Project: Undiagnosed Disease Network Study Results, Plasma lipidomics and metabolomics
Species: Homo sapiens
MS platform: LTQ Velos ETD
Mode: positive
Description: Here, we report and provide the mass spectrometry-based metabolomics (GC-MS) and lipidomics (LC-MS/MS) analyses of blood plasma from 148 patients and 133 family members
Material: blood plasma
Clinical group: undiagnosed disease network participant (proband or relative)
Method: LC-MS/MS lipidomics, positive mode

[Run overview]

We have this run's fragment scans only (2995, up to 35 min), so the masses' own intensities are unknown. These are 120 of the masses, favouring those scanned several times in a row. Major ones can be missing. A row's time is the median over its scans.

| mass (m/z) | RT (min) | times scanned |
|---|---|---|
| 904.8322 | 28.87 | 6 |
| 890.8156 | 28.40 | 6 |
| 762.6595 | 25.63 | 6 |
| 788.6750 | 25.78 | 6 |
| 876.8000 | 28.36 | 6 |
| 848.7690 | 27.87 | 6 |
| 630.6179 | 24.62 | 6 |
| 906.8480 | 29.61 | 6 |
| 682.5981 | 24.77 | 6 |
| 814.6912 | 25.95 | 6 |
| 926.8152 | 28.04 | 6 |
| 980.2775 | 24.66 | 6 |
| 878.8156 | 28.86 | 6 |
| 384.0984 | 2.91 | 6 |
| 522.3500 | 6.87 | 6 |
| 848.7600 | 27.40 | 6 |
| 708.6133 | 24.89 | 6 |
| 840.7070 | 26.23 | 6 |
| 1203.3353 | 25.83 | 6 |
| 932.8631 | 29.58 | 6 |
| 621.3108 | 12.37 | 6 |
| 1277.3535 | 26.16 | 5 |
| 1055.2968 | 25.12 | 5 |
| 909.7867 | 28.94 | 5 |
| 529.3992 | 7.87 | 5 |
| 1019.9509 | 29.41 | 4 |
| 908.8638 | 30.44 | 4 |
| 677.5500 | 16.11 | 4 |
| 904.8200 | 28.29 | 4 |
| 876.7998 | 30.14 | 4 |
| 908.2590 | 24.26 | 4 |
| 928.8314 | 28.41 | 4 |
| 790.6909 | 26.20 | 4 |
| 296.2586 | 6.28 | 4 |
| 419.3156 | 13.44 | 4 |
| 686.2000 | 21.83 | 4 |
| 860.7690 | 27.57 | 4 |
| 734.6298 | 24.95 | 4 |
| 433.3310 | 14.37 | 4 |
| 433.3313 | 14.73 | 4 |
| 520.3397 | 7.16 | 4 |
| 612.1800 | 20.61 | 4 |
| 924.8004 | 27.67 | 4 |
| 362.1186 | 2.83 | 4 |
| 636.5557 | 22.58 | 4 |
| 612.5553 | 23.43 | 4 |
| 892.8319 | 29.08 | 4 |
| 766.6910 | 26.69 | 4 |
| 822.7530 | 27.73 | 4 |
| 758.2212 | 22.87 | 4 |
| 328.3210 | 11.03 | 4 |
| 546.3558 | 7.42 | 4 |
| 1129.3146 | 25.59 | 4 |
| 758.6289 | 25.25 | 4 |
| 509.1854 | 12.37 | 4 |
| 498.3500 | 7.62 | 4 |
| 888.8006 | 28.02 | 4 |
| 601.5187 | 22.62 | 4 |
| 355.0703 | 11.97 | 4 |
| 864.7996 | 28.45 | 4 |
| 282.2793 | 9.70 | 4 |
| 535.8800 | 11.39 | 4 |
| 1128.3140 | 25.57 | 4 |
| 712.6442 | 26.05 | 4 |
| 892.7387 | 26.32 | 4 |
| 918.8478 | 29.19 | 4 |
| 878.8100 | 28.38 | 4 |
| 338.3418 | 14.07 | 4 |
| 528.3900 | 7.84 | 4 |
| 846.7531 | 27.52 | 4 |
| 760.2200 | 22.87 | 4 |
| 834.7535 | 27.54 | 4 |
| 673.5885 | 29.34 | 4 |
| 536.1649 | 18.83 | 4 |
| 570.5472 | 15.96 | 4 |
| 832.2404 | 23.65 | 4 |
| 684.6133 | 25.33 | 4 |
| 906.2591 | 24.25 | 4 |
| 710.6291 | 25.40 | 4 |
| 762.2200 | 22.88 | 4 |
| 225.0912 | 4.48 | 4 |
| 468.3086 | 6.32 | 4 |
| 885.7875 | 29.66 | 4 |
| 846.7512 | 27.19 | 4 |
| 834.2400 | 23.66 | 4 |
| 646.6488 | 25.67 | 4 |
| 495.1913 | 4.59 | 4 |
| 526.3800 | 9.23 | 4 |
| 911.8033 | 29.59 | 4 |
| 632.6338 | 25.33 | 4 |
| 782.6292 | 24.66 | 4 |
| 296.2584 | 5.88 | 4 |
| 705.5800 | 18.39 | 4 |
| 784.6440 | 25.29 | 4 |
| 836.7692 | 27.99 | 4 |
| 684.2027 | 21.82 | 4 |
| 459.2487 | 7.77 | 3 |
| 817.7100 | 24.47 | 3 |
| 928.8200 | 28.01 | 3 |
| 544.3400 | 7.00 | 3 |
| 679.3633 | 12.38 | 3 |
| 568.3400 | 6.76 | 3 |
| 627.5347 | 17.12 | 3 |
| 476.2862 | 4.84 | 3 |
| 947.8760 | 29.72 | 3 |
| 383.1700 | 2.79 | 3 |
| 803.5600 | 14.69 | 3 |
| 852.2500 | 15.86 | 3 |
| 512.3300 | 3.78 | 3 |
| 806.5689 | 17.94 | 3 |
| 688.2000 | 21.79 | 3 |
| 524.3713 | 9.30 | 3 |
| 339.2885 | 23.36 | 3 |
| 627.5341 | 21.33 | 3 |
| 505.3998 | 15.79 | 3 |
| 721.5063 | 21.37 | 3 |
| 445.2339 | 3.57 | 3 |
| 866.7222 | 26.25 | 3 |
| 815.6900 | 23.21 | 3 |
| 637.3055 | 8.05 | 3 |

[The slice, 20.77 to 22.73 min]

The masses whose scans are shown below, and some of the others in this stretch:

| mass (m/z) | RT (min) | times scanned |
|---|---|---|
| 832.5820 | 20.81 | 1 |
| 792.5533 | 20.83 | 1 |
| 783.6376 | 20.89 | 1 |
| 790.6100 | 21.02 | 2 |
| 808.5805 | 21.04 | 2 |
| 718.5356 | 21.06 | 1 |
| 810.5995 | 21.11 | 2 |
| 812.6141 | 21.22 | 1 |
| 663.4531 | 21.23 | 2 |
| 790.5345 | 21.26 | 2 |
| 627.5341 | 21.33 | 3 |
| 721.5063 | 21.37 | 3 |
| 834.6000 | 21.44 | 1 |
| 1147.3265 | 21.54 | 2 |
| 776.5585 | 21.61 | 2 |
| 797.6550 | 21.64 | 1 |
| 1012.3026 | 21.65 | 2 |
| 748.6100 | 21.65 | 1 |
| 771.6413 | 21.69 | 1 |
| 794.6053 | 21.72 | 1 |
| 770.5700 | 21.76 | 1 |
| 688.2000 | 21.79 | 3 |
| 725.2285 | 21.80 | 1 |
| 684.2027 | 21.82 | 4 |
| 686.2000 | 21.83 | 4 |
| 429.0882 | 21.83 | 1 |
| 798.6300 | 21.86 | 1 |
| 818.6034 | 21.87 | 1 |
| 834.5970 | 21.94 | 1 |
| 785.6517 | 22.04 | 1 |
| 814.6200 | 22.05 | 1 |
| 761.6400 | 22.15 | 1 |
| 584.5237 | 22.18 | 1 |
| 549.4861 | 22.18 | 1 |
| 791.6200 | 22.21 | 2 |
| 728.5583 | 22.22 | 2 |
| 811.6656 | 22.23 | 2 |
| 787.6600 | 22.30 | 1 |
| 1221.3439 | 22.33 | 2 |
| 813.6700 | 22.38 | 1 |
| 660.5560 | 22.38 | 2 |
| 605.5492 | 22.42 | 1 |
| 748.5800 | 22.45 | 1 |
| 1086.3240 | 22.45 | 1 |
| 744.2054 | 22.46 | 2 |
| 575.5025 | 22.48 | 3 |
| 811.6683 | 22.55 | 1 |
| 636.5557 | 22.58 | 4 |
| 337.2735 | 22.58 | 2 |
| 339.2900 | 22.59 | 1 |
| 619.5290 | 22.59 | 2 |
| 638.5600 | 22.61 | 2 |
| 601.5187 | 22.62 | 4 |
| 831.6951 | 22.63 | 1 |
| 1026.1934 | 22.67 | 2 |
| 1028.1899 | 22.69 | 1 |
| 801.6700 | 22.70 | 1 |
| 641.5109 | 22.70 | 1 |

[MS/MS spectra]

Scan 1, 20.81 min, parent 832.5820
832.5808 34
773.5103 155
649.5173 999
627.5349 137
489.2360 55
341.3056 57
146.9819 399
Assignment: A weak lead: PC 38:4, C46H84NO8P, [M+Na]+.
Peaks:
- 146.9819 C2H5NaO4P+
- 341.3056 C21H41O3+
- 489.2360 C25H39NaO6P+
- 773.5103 C43H75NaO8P+ loss of C3H9N
- 832.5808 C46H84NNaO8P+ (precursor)

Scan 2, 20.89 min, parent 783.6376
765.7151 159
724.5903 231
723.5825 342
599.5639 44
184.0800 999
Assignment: Ion formula probably C45H88N2O6P+.

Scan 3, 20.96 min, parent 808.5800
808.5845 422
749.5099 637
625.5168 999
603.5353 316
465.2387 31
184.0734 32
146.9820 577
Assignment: Ion formula probably C44H84NNaO8P+.
Peaks:
- 146.9820 C2H5NaO4P+
- 749.5099 C41H75NaO8P+ loss of C3H9N
- 808.5845 C44H84NNaO8P+ (precursor)

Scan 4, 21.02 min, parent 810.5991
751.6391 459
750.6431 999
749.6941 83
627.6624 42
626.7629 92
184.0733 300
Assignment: Ion formula probably C46H85NO8P+. Much of the strong signal is not assigned to this ion.

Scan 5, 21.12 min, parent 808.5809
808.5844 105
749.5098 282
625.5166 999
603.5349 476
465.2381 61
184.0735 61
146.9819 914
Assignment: Ion formula probably C44H84NNaO8P+. Class: Glycerophospholipids.
Peaks:
- 146.9819 C2H5NaO4P+
- 465.2381 C23H39NaO6P+
- 749.5098 C41H75NaO8P+ loss of C3H9N
- 808.5844 C44H84NNaO8P+ (precursor)

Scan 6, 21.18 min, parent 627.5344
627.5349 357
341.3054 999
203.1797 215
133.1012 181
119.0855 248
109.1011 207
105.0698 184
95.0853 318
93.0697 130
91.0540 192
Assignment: C41H71O4+; most likely C41H72O5 as [M+H-H2O]+. No structure assigned. Class: Glycerolipids.
Peaks:
- 91.0540 C7H7+
- 93.0697 C7H9+
- 95.0853 C7H11+
- 105.0698 C8H9+
- 109.1011 C8H13+
- 119.0855 C9H11+
- 133.1012 C10H13+
- 203.1797 C15H23+
- 341.3054 C21H41O3+
- 627.5349 C41H71O4+ (precursor)

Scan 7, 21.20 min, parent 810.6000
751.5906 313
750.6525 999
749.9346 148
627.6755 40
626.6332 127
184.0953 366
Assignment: The ion is C46H85NO8P+. Much of the strong signal is not assigned to this ion.

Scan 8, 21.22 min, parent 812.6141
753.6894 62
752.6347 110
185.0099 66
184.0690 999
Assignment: The ion is C46H87NO8P+. A better scan would help confirm this.

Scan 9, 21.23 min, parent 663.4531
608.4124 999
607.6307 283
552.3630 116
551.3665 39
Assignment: [M+H]+ of C42H63O4P, probably Tris(2,4-di-tert-butylphenyl)phosphate, CC(C)(C)c1ccc(OP(=O)(Oc2ccc(C(C)(C)C)cc2C(C)(C)C)Oc2ccc(C(C)(C)C)cc2C(C)(C)C)c(C(C)(C)C)c1. A better scan would help confirm this.
Candidates for C42H63O4P [M+H]+, with the chance of each:
- Tris(2,4-di-tert-butylphenyl)phosphate, CC(C)(C)c1ccc(OP(=O)(Oc2ccc(C(C)(C)C)cc2C(C)(C)C)Oc2ccc(C(C)(C)C)cc2C(C)(C)C)c(C(C)(C)C)c1: 78%
- other: 22%

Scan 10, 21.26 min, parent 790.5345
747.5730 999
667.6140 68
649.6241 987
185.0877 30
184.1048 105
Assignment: Ion formula probably C43H78NNaO8P+. A better scan would help confirm this. Much of the strong signal is not assigned to this ion.

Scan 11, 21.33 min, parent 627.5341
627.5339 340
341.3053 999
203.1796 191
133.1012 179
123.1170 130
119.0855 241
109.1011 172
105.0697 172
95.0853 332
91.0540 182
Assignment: C41H71O4+; most likely C41H72O5 as [M+H-H2O]+. No structure assigned.
Peaks:
- 91.0540 C7H7+
- 95.0853 C7H11+
- 105.0697 C8H9+
- 109.1011 C8H13+
- 119.0855 C9H11+
- 123.1170 C9H15+
- 133.1012 C10H13+
- 203.1796 C15H23+
- 341.3053 C21H41O3+
- 627.5339 C41H71O4+ (precursor)

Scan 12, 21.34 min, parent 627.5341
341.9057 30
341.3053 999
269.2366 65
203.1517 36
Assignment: Ion formula probably C41H71O4+.
Peaks:
- 341.3053 C21H41O3+

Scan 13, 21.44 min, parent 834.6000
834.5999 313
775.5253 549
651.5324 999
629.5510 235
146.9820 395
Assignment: Ion formula probably C46H86NNaO8P+.
Peaks:
- 146.9820 C2H5NaO4P+
- 775.5253 C43H77NaO8P+ loss of C3H9N
- 834.5999 C46H86NNaO8P+ (precursor)

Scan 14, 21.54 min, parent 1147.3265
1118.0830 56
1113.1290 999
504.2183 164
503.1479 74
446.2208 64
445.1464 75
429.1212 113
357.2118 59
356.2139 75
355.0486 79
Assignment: Ion formula probably C54H60NaO26+. Much of the strong signal is not assigned to this ion.

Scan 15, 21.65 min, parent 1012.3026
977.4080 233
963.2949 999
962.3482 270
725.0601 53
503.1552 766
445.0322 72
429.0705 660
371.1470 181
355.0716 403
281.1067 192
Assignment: Reads as siloxane background ion. A better scan would help confirm this.

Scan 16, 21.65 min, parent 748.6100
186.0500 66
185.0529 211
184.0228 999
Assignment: Ion formula probably C42H85NO7P+. What was isolated is the M+2 isotope of that ion.

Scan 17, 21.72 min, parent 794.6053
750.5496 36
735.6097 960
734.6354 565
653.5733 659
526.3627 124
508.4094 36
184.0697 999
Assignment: The ion is C46H85NO7P+.

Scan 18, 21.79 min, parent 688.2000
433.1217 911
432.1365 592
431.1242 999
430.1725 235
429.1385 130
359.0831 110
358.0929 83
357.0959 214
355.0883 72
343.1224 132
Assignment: Candidate ion formulas, none certain: C29H39NO16P+ 0.12.

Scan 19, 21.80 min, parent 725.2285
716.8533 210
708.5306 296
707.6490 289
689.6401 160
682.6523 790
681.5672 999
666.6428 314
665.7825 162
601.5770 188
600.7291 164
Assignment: Ion formula probably C33H41O18+. A better scan would help confirm this. Much of the strong signal is not assigned to this ion.

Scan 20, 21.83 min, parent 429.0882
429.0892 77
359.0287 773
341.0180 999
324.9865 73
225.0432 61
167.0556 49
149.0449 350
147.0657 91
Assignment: Reads as siloxane background ion.

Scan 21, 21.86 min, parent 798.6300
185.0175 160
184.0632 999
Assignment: Ion formula probably C46H87NO7P+. What was isolated is the M+2 isotope of that ion.

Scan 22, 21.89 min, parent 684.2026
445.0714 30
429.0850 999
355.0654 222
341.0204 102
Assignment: Reads as siloxane background ion. A better scan would help confirm this.

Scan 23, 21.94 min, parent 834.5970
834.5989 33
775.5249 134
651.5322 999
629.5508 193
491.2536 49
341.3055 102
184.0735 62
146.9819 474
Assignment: Ion formula probably C46H86NNaO8P+.
Peaks:
- 146.9819 C2H5NaO4P+
- 341.3055 C21H41O3+
- 491.2536 C25H41NaO6P+
- 775.5249 C43H77NaO8P+ loss of C3H9N
- 834.5989 C46H86NNaO8P+ (precursor)

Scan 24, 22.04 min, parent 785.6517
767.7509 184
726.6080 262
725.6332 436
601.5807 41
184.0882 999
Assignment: Likely the lipid SM 40:2;O2 (C45H89N2O6P, [M+H]+).
Peaks:
- 725.6332 C43H86N2O4P+ loss of C2H4O2

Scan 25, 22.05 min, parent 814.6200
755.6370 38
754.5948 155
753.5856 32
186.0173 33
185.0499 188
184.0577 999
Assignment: Ion formula probably C46H87NO8P+. What was isolated is the M+2 isotope of that ion.

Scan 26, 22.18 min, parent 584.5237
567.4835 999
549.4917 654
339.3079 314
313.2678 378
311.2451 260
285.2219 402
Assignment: The ion is C35H70NO5+.

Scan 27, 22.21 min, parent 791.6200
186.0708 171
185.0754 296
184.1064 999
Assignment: Ion formula probably C47H84NO8+. What was isolated is the M+1 isotope of that ion.

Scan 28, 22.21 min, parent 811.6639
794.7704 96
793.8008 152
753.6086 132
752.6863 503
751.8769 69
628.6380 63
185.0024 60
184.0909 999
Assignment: Ion formula probably C47H92N2O6P+. A better scan would help confirm this. Much of the strong signal is not assigned to this ion.

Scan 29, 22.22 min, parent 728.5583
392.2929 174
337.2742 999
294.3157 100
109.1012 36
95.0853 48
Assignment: The ion is C41H79NO7P+.
Peaks:
- 95.0853 C7H11+
- 294.3157 C20H40N+
- 337.2742 C21H37O3+

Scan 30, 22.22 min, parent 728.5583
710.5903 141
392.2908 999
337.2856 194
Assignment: Likely the lipid PE 36:1 (C41H80NO8P, [M+H-H2O]+). A better scan would help confirm this.
Peaks:
- 337.2856 C18H42O3P+
- 392.2908 C20H43NO4P+

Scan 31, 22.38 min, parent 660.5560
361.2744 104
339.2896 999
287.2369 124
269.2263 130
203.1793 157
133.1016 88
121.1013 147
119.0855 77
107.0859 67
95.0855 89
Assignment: Ion formula probably C41H74NO5+.
Peaks:
- 95.0855 C7H11+
- 107.0859 C8H11+
- 119.0855 C9H11+
- 121.1013 C9H13+
- 133.1016 C10H13+
- 203.1793 C15H23+
- 269.2263 C20H29+
- 287.2369 C20H31O+
- 339.2896 C21H39O3+
- 361.2744 C23H37O3+

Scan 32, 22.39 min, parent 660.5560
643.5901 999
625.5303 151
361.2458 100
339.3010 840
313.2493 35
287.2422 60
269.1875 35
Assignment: Ion formula probably C41H74NO5+. A better scan would help confirm this. Much of the strong signal is not assigned to this ion.

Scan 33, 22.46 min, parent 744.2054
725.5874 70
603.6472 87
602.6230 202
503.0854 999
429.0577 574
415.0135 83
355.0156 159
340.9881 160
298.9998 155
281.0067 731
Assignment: Reads as siloxane background ion. A better scan would help confirm this.

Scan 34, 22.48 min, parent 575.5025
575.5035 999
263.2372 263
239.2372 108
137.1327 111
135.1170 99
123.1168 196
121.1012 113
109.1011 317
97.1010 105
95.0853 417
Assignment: The ion is C37H67O4+.
Peaks:
- 95.0853 C7H11+
- 97.1010 C7H13+
- 109.1011 C8H13+
- 121.1012 C9H13+
- 123.1168 C9H15+
- 135.1170 C10H15+
- 137.1327 C10H17+
- 239.2372 C16H31O+
- 263.2372 C18H31O+
- 575.5035 C37H67O4+ (precursor)

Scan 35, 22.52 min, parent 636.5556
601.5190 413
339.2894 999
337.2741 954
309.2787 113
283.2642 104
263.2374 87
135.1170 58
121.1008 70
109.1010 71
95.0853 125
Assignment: The fragments point to diacylglycerol: DG 18:1_18:2, C39H70O5, [M+NH4]+.
Peaks:
- 95.0853 C7H11+
- 109.1010 C8H13+
- 121.1008 C9H13+
- 135.1170 C10H15+
- 263.2374 C18H31O+
- 283.2642 C18H35O2+
- 309.2787 C20H37O2+
- 337.2741 C21H37O3+
- 339.2894 C21H39O3+
- 601.5190 C39H69O4+ loss of H2O + NH3

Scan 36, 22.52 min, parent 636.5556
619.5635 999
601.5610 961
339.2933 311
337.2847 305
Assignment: Ion formula probably C39H74NO5+. A better scan would help confirm this. Much of the strong signal is not assigned to this ion.

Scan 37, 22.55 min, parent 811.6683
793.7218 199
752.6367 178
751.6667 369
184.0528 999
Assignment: C47H92N2O6P+; most likely C47H91N2O6P as [M+H]+. No structure assigned. A better scan would help confirm this.

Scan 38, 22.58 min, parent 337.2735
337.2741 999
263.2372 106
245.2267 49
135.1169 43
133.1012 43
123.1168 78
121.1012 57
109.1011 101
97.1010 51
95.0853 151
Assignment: The ion is C21H37O3+.
Peaks:
- 95.0853 C7H11+
- 97.1010 C7H13+
- 109.1011 C8H13+
- 121.1012 C9H13+
- 123.1168 C9H15+
- 133.1012 C10H13+
- 135.1169 C10H15+
- 245.2267 C18H29+ loss of C3H8O3
- 263.2372 C18H31O+ loss of C3H6O2
- 337.2741 C21H37O3+ (precursor)

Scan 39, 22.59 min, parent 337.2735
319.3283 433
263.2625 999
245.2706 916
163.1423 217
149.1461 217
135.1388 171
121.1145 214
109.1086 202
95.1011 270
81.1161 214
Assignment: Ion formula probably C21H37O3+. A better scan would help confirm this.

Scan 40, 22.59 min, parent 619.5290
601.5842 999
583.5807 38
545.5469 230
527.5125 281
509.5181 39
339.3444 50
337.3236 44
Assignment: Comes out with scan 35, and together they fit one molecule, C39H70O5, as [M+NH4]+ there and [M+H]+ here. The ion is then C39H71O5+.

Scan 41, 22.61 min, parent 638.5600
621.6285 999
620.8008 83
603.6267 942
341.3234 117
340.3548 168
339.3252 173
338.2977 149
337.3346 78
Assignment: Reads as inorganic or metal-containing ion.

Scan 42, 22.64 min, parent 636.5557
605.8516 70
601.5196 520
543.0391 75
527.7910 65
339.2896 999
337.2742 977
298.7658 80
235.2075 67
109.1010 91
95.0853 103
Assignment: DG 18:1_18:2, C39H70O5, [M+NH4]+; diacylglycerol by its class-specific fragments. Chain lengths come from the fragments; sn-positions and double-bond positions are open.
Peaks:
- 95.0853 C7H11+
- 109.1010 C8H13+
- 337.2742 C21H37O3+
- 339.2896 C21H39O3+
- 601.5196 C39H69O4+ loss of H2O + NH3

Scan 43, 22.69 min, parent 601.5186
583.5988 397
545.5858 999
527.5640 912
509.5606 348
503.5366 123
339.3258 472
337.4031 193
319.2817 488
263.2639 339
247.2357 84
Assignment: Elutes with scan 35, and the two masses fit one molecule, C39H70O5, as [M+NH4]+ there and [M+H-H2O]+ here. So this ion is probably C39H69O4+.

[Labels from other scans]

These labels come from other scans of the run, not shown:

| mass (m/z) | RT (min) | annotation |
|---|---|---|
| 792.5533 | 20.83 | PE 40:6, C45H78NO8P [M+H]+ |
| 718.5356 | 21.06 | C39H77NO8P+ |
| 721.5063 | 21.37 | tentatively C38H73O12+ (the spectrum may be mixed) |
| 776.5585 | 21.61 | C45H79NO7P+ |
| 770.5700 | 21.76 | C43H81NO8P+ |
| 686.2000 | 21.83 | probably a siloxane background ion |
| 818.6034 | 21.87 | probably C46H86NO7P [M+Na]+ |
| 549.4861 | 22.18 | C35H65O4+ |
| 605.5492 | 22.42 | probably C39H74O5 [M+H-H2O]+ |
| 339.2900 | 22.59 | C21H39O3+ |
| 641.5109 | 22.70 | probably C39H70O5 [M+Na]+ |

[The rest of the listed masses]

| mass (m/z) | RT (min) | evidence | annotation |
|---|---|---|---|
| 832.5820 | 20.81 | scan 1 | tentatively PC 38:4, C46H84NO8P [M+Na]+ |
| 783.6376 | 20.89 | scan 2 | tentatively C45H88N2O6P+ |
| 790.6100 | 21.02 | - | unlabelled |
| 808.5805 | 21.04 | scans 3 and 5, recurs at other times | tentatively C44H84NNaO8P+ (perhaps background, or a peak's tail) |
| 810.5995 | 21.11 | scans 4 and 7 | tentatively C46H85NO8P+ (the spectrum may be mixed) |
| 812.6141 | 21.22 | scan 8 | probably C46H87NO8P+ |
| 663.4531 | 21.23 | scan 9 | likely Tris(2,4-di-tert-butylphenyl)phosphate, C42H63O4P [M+H]+, usually a lab contaminant |
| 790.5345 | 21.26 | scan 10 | tentatively C43H78NNaO8P+ (the spectrum may be mixed) |
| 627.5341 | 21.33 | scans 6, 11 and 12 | probably C41H72O5 [M+H-H2O]+ |
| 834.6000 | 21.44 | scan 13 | tentatively C46H86NNaO8P+ |
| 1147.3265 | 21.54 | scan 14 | tentatively C54H60NaO26+ (the spectrum may be mixed) |
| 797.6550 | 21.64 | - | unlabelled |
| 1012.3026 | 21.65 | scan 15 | probably a siloxane background ion |
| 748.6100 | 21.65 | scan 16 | perhaps an isotope peak of C42H85NO7P+ |
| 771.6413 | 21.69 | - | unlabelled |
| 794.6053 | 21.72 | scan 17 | probably C46H85NO7P+ |
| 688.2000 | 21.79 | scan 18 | unlabelled |
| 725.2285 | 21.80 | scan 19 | tentatively C33H41O18+ (the spectrum may be mixed) |
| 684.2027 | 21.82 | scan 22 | probably a siloxane background ion |
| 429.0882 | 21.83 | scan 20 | probably a siloxane background ion |
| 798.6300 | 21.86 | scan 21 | perhaps an isotope peak of C46H87NO7P+ |
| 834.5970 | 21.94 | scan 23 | tentatively C46H86NNaO8P+ |
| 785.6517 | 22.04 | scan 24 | likely SM 40:2;O2, C45H89N2O6P [M+H]+ |
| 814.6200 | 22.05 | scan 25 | perhaps an isotope peak of C46H87NO8P+ |
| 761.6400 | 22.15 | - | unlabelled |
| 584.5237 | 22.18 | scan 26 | probably C35H70NO5+ |
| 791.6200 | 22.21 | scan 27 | perhaps an isotope peak of C47H84NO8+ |
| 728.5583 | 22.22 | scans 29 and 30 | likely PE 36:1, C41H80NO8P [M+H-H2O]+ |
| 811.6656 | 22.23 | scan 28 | tentatively C47H92N2O6P+ (the spectrum may be mixed) |
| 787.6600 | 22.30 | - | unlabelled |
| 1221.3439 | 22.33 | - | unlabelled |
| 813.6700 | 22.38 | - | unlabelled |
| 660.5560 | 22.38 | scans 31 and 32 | tentatively C41H74NO5+ |
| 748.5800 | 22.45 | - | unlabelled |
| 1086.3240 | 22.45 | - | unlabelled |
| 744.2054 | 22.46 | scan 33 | probably a siloxane background ion |
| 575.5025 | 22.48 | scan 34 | C37H67O4+ |
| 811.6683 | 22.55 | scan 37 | probably C47H91N2O6P [M+H]+ |
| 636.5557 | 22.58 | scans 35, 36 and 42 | DG 18:1_18:2, C39H70O5 [M+NH4]+ |
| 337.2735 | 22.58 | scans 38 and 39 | C21H37O3+ |
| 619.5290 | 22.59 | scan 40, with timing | probably [M+H]+ of the molecule that gives 636.5557 (DG 18:1_18:2) |
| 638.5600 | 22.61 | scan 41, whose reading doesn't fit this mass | unlabelled |
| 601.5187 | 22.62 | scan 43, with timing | probably [M+H-H2O]+ of the molecule that gives 636.5557 (DG 18:1_18:2) |
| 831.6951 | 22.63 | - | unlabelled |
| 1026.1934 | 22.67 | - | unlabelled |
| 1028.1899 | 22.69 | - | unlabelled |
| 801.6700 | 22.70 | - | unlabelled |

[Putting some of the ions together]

- At 22.58 min, 3 masses probably come from one molecule, DG 18:1_18:2 (C39H70O5): 636.5557 [M+NH4]+, 619.5290 [M+H]+ and 601.5187 [M+H-H2O]+.